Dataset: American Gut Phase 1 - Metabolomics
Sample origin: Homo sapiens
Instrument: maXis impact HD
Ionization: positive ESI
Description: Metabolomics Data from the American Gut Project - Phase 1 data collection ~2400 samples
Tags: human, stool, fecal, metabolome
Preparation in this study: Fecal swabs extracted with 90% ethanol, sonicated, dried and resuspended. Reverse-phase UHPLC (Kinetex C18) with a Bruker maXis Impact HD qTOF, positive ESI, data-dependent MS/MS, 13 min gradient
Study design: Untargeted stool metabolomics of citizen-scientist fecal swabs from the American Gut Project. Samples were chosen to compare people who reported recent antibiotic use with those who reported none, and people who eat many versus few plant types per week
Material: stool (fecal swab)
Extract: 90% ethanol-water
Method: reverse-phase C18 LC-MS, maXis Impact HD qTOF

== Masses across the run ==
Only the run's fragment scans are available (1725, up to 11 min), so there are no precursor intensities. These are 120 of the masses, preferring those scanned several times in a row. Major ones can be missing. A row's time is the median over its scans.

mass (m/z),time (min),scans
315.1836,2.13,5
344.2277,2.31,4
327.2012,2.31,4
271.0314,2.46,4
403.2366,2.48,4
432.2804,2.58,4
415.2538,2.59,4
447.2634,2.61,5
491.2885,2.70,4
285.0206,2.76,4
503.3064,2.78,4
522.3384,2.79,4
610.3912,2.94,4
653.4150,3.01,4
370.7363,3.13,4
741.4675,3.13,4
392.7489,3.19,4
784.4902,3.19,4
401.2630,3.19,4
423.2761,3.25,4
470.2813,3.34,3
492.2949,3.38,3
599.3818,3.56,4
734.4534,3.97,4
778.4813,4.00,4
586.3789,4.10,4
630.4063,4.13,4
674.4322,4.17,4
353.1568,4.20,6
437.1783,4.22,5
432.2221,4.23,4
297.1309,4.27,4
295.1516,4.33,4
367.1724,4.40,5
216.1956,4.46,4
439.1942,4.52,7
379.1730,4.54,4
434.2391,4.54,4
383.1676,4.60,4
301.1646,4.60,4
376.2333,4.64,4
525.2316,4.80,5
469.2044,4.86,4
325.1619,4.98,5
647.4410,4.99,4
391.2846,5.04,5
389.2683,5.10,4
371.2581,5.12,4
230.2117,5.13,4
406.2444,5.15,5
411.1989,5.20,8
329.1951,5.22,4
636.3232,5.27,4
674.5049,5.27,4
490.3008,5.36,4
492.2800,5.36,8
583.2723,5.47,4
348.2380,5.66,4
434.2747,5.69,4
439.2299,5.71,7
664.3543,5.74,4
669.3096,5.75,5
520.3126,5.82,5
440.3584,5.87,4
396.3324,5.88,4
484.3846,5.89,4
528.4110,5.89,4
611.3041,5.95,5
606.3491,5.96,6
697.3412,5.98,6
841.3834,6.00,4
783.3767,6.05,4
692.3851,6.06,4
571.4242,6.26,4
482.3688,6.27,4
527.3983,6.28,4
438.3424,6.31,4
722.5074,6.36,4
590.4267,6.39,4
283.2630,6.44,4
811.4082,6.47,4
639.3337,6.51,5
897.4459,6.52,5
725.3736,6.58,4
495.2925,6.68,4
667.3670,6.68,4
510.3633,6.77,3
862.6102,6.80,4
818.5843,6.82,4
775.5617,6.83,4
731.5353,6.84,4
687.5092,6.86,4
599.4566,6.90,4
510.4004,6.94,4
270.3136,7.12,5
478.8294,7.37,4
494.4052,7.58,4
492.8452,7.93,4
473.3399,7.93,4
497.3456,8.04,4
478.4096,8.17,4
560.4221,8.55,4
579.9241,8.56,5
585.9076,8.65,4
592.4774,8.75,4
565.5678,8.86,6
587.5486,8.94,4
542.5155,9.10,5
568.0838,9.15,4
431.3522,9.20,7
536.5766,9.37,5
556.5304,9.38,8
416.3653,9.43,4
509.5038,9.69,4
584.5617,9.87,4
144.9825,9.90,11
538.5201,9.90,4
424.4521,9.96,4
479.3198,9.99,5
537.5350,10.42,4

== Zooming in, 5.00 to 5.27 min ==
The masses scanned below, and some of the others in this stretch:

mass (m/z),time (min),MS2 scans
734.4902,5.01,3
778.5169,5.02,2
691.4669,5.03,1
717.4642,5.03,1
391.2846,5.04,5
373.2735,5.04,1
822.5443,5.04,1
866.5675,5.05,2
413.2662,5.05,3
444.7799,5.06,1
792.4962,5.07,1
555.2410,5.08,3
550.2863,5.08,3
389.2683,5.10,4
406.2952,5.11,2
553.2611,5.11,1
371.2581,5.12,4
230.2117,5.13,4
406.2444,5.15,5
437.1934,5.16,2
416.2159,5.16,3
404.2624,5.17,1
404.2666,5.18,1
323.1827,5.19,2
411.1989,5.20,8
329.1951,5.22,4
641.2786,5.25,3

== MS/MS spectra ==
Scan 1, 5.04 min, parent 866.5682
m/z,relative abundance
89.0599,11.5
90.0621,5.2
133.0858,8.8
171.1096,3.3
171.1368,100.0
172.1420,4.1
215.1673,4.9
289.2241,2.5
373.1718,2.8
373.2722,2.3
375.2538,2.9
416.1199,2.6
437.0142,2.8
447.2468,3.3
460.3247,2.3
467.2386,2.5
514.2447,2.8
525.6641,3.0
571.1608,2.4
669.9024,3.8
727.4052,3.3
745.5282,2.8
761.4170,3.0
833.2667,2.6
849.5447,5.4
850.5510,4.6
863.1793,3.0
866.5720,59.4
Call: [M+NH4]+ of C40H80O18; best candidate, uncertain: CCCCCCCC(=O)OCCOCCOCCOCCOCCOCCOCCOCCOCCOCCOCCOCCOCCOCCOCCOCCO. (p = 0.68). Class: Fatty Acyls. A better scan would help confirm this.
Candidates for C40H80O18 [M+NH4]+, with the chance of each:
0.68 CCCCCCCC(=O)OCCOCCOCCOCCOCCOCCOCCOCCOCCOCCOCCOCCOCCOCCOCCOCCO
0.32 none of these
Fragment ions:
866.5720 precursor
849.5447 C40H81O18+ (NH3 lost)
171.1368 C10H19O2+
89.0599 C4H9O2+

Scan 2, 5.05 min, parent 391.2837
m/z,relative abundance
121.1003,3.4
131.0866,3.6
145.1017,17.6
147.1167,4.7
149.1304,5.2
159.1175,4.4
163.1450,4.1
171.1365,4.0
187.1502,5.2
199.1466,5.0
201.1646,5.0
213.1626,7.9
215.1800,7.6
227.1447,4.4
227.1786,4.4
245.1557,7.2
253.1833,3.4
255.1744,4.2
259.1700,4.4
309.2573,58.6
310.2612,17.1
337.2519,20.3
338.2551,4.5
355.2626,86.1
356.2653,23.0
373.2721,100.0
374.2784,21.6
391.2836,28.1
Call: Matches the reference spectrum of 12-Ketolithocholic acid. Formula C24H38O4, ion [M+H]+, structure CC(CCC(=O)O)C1CCC2C3CCC4CC(O)CCC4(C)C3CC(=O)C12C. Belongs to Lipids and lipid-like molecules > Steroids and steroid derivatives.
Fragment ions:
391.2836 precursor
373.2721 C24H37O3+ (H2O lost)
355.2626 C24H35O2+ (2 H2O lost)
337.2519 C24H33O+ (3 H2O lost)
309.2573 C23H33+
259.1700 C17H23O2+
227.1786 C17H23+
215.1800 C16H23+
213.1626 C16H21+
201.1646 C15H21+
199.1466 C15H19+
145.1017 C11H13+

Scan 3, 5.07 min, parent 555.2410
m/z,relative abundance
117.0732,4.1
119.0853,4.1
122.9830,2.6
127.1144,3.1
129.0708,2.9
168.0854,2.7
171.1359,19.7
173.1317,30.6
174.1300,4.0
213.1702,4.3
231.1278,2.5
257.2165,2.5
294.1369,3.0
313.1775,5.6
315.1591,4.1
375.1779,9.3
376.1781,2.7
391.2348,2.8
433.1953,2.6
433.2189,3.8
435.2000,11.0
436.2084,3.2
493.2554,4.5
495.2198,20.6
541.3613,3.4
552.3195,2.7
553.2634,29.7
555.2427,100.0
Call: Best ion formula, uncertain: C25H40NaO12+. A better scan would help confirm this. (p = 0.75).
Fragment ions:
555.2427 precursor
495.2198 C23H36NaO10+ (C2H4O2 lost)
375.1779 C19H28NaO6+
313.1775 C18H26NaO3+
173.1317 C13H17+
119.0853 C9H11+

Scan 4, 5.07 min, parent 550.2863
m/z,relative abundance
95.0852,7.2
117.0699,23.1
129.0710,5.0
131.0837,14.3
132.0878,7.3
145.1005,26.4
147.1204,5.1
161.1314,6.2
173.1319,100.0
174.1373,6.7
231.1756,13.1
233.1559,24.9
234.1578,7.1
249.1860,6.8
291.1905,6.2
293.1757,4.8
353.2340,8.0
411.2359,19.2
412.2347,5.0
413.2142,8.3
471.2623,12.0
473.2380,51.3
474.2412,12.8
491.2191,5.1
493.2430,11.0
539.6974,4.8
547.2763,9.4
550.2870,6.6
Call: Best ion formula, uncertain: C25H44NO12+. A better scan would help confirm this. (p = 0.88).
Fragment ions:
550.2870 precursor
473.2380 C23H37O10+ (C2H7NO2 lost)
413.2142 C21H33O8+
412.2347 C21H34NO7+
411.2359 C22H35O7+
293.1757 C17H25O4+
249.1860 C16H25O2+
173.1319 C13H17+
161.1314 C12H17+
145.1005 C11H13+
117.0699 C9H9+
95.0852 C7H11+

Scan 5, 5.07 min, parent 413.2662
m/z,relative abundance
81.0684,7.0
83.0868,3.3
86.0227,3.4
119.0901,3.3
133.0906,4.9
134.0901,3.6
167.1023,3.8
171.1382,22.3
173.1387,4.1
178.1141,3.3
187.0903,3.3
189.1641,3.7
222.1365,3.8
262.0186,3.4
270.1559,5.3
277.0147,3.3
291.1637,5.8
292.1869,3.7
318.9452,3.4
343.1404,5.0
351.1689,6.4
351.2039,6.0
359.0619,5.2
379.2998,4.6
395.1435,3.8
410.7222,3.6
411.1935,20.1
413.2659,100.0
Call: Elutes with scan 2, and the two masses fit one molecule, C24H38O4, as [M+H]+ there and [M+Na]+ here. The ion is then C24H38NaO4+.

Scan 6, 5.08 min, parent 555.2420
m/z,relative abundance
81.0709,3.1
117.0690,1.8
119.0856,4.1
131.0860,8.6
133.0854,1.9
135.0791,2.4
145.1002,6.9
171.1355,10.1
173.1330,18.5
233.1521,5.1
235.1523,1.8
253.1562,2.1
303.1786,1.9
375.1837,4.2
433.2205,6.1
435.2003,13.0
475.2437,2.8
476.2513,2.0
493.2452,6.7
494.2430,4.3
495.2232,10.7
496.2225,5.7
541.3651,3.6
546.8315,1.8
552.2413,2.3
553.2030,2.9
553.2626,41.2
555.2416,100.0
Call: Best ion formula, uncertain: C25H40NaO12+. A better scan would help confirm this. (p = 0.78).
Fragment ions:
555.2416 precursor
495.2232 C25H35O10+
375.1837 C14H31O11+
253.1562 C16H22NaO+
235.1523 C11H23O5+
173.1330 C13H17+
145.1002 C11H13+
131.0860 C10H11+
119.0856 C9H11+
117.0690 C9H9+

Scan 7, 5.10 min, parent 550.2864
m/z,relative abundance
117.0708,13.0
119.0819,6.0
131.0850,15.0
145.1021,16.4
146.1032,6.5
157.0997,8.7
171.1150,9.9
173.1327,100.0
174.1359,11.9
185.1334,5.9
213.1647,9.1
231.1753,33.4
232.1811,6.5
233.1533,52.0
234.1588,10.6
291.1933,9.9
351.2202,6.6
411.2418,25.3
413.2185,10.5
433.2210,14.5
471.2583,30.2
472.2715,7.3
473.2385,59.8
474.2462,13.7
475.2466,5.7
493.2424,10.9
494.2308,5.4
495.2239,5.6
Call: Best ion formula, uncertain: C25H44NO12+. A better scan would help confirm this. (p = 0.88).
Fragment ions:
474.2462 C23H38O10+•
473.2385 C23H37O10+ (C2H7NO2 lost)
471.2583 C24H39O9+ (CH5NO3 lost)
433.2210 C24H33O7+
291.1933 C18H27O3+
233.1533 C15H21O2+
231.1753 C16H23O+
213.1647 C16H21+
173.1327 C13H17+
131.0850 C10H11+

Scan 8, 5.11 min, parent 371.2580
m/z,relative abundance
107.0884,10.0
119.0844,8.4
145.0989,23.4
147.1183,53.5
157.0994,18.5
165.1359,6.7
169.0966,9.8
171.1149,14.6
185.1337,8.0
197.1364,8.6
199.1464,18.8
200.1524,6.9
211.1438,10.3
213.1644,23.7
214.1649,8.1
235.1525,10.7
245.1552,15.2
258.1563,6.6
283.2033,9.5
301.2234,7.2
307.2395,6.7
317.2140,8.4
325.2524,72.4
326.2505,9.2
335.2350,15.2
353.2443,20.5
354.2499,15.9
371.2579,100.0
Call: Ion formula C24H35O3+; adduct and structure open. A better scan would help confirm this.

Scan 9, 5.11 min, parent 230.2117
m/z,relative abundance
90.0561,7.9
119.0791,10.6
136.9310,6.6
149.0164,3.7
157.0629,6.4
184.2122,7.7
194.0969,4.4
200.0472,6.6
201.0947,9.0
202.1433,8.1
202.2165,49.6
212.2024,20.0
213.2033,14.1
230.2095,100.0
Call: Best ion formula, uncertain: C13H28NO2+.

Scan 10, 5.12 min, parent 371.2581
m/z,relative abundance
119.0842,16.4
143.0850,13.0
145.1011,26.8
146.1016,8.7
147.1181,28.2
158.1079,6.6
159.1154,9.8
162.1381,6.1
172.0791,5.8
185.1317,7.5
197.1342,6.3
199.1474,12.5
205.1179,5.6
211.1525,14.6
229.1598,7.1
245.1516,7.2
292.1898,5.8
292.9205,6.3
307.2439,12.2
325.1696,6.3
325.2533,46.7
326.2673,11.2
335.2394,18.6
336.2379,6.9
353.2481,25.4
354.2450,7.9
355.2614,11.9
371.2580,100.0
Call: Ion formula C24H35O3+; adduct and structure open.

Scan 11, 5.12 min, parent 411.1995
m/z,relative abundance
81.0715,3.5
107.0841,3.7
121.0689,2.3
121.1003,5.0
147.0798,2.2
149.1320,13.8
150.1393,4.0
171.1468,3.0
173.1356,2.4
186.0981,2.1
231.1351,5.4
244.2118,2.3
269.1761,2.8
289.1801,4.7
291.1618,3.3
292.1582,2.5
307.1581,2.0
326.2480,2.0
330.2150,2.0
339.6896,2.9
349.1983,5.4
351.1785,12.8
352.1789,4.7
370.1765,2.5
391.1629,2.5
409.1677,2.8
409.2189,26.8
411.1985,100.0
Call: Ion formula C19H32NaO8+; adduct and structure open. A better scan would help confirm this.

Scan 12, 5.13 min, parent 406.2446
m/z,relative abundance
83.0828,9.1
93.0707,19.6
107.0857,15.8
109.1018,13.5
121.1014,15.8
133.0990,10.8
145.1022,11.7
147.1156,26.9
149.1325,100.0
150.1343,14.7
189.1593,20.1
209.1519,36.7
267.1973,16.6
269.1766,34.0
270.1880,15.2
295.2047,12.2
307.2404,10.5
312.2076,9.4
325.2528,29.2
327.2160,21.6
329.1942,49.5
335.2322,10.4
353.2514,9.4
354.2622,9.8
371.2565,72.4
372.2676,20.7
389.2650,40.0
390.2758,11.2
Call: Ion formula C19H36NO8+; adduct and structure open.

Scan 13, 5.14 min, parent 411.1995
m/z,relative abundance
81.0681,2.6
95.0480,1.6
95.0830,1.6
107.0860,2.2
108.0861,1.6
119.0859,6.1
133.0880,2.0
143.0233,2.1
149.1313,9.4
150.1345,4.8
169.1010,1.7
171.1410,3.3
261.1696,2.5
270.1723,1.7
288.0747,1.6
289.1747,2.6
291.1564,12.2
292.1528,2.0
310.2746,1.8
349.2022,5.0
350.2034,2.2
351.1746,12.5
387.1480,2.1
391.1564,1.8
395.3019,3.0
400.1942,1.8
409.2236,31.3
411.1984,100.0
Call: Best ion formula, uncertain: C19H32NaO8+.

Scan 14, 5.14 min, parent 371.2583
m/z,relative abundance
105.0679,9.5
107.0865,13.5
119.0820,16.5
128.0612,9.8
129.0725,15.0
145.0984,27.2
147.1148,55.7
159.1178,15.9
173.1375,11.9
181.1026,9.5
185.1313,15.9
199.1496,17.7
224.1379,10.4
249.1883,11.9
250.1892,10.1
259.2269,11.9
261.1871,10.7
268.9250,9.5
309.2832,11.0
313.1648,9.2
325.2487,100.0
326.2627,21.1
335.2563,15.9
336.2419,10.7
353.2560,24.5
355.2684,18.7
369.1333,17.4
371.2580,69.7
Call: Best ion formula, uncertain: C24H35O3+.

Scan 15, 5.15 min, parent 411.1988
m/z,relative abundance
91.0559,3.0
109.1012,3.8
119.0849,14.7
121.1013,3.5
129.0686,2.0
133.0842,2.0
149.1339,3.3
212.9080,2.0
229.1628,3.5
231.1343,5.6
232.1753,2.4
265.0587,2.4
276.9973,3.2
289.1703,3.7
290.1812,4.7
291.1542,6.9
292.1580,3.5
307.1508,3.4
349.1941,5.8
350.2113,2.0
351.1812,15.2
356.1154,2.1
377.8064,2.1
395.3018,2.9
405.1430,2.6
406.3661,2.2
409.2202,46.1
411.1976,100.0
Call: Best ion formula, uncertain: C19H32NaO8+.

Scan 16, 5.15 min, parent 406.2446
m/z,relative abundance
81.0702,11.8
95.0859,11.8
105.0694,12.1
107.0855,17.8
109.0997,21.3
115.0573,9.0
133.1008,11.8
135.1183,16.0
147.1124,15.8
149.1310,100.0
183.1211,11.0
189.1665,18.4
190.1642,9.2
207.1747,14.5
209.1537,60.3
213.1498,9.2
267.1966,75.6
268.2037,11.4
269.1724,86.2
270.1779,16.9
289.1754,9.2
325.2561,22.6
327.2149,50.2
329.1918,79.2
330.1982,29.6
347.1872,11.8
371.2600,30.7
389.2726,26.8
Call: Ion formula C19H36NO8+; adduct and structure open. A better scan would help confirm this.

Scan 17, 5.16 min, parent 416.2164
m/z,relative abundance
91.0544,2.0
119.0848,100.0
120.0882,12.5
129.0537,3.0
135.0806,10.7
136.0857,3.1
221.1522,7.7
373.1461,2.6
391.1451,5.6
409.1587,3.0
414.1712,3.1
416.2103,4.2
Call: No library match. Formula: undetermined. Fragments with one fitting formula: 135.0806 C9H11O+, 119.0848 C9H11+.

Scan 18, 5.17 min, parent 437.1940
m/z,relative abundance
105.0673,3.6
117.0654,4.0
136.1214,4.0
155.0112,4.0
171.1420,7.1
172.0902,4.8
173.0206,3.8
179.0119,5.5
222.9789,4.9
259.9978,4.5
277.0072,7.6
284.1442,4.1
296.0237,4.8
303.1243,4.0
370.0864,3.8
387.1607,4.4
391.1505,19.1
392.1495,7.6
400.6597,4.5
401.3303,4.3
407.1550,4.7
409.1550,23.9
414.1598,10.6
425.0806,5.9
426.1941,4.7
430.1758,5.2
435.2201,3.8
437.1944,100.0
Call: Best ion formula, uncertain: C24H30NaO6+. A better scan would help confirm this.

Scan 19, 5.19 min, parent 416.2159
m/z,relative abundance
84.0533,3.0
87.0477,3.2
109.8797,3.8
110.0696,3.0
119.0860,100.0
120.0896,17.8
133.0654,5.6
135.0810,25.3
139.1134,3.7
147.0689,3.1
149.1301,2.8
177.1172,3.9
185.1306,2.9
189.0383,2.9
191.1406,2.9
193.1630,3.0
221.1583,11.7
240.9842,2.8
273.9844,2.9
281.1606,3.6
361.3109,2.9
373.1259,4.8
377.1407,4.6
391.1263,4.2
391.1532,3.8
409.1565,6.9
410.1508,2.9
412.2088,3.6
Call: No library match. Formula: undetermined. Fragments with one fitting formula: 135.0810 C9H11O+, 119.0860 C9H11+.

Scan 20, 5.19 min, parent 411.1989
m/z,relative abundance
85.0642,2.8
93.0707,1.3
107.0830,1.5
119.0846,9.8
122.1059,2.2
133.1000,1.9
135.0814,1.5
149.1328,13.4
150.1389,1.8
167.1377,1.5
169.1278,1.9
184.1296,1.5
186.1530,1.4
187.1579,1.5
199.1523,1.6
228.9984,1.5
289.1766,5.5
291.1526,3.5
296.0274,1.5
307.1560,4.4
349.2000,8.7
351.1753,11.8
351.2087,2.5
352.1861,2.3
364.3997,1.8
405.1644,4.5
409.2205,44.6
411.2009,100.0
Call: Ion C19H32NaO8+, likely [M+Na]+ of C19H32O8; structure open. (p = 0.86).
Fragment ions:
411.2009 precursor
351.1753 C17H28NaO6+ (C2H4O2 lost)
349.2000 C18H30NaO5+ (CH2O3 lost)
289.1766 C16H26NaO3+
149.1328 C11H17+
119.0846 C9H11+
85.0642 C5H9O+

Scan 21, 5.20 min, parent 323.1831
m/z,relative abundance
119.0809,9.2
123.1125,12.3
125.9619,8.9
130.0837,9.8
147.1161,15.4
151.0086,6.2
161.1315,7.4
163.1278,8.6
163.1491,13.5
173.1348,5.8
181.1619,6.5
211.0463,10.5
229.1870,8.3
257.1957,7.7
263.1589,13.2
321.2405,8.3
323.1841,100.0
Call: Best ion formula, uncertain: C16H28NaO5+. A better scan would help confirm this.

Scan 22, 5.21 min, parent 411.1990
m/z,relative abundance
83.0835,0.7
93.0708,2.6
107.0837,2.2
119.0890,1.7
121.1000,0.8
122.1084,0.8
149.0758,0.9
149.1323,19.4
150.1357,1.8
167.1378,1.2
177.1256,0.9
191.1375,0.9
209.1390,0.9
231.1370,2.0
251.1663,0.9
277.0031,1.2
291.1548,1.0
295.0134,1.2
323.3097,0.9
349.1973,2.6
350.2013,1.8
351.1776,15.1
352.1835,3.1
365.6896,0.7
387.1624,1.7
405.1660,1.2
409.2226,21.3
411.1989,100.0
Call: Ion C19H32NaO8+, likely [M+Na]+ of C19H32O8; structure open. A better scan would help confirm this. (p = 0.84).
Fragment ions:
411.1989 precursor
351.1776 C17H28NaO6+ (C2H4O2 lost)
349.1973 C18H30NaO5+ (CH2O3 lost)
291.1548 C15H24NaO4+
209.1390 C9H21O5+
177.1256 C10H18NaO+
149.1323 C11H17+

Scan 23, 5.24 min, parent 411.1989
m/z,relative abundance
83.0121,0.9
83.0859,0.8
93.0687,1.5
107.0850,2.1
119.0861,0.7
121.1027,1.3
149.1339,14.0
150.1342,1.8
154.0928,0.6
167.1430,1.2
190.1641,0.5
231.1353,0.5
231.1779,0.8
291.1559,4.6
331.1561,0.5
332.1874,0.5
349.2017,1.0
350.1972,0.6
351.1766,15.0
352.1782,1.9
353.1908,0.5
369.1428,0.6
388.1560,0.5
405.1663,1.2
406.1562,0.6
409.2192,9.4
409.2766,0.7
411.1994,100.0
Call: Ion formula C19H32NaO8+; adduct and structure open. A better scan would help confirm this.

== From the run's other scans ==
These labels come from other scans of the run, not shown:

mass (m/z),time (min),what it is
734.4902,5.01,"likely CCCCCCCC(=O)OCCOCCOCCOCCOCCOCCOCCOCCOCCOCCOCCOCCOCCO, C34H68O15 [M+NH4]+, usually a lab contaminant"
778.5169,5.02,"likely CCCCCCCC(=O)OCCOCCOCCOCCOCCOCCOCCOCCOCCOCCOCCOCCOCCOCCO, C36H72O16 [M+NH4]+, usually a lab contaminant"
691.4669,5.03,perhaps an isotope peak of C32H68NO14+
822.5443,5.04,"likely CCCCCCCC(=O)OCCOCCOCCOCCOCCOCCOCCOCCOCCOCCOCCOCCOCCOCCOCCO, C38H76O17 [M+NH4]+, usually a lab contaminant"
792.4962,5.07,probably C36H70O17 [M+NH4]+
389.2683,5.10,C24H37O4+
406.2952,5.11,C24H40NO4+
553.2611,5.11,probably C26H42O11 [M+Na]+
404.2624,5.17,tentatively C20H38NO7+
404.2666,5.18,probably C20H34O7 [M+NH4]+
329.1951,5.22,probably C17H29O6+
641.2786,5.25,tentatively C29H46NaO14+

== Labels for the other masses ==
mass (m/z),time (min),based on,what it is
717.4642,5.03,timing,"probably [M+H]+ of the molecule that gives 734.4902 (C34H68O15), usually a lab contaminant"
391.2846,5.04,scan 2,"putatively 12-Ketolithocholic acid, C24H38O4 [M+H]+"
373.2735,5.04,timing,probably [M+H-H2O]+ of the molecule that gives 391.2846 (putatively 12-Ketolithocholic acid)
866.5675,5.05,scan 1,"tentatively CCCCCCCC(=O)OCCOCCOCCOCCOCCOCCOCCOCCOCCOCCOCCOCCOCCOCCOCCOCCO, C40H80O18 [M+NH4]+, usually a lab contaminant"
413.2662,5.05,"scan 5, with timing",probably [M+Na]+ of the molecule that gives 391.2846 (putatively 12-Ketolithocholic acid)
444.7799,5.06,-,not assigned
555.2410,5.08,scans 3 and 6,tentatively C25H40NaO12+
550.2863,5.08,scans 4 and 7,tentatively C25H44NO12+
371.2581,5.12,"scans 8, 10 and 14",probably C24H35O3+
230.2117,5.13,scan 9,tentatively C13H28NO2+
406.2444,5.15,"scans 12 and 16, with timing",probably [M+NH4]+ of the molecule that gives 411.1989 (C19H32O8)
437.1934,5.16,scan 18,tentatively C24H30NaO6+
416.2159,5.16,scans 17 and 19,not assigned
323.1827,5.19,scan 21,tentatively C16H28NaO5+
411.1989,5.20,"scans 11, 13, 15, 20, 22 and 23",probably C19H32O8 [M+Na]+

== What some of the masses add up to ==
- At 5.01 min, 2 masses probably come from one molecule, likely CCCCCCCC(=O)OCCOCCOCCOCCOCCOCCOCCOCCOCCOCCOCCOCCOCCO (C34H68O15), usually a lab contaminant: 734.4902 [M+NH4]+ and 717.4642 [M+H]+.
- At 5.04 min, 3 masses probably come from one molecule, putatively 12-Ketolithocholic acid (C24H38O4): 391.2846 [M+H]+, 413.2662 [M+Na]+ and 373.2735 [M+H-H2O]+.
- At 5.20 min, 2 masses probably come from one molecule, C19H32O8: 411.1989 [M+Na]+ and 406.2444 [M+NH4]+.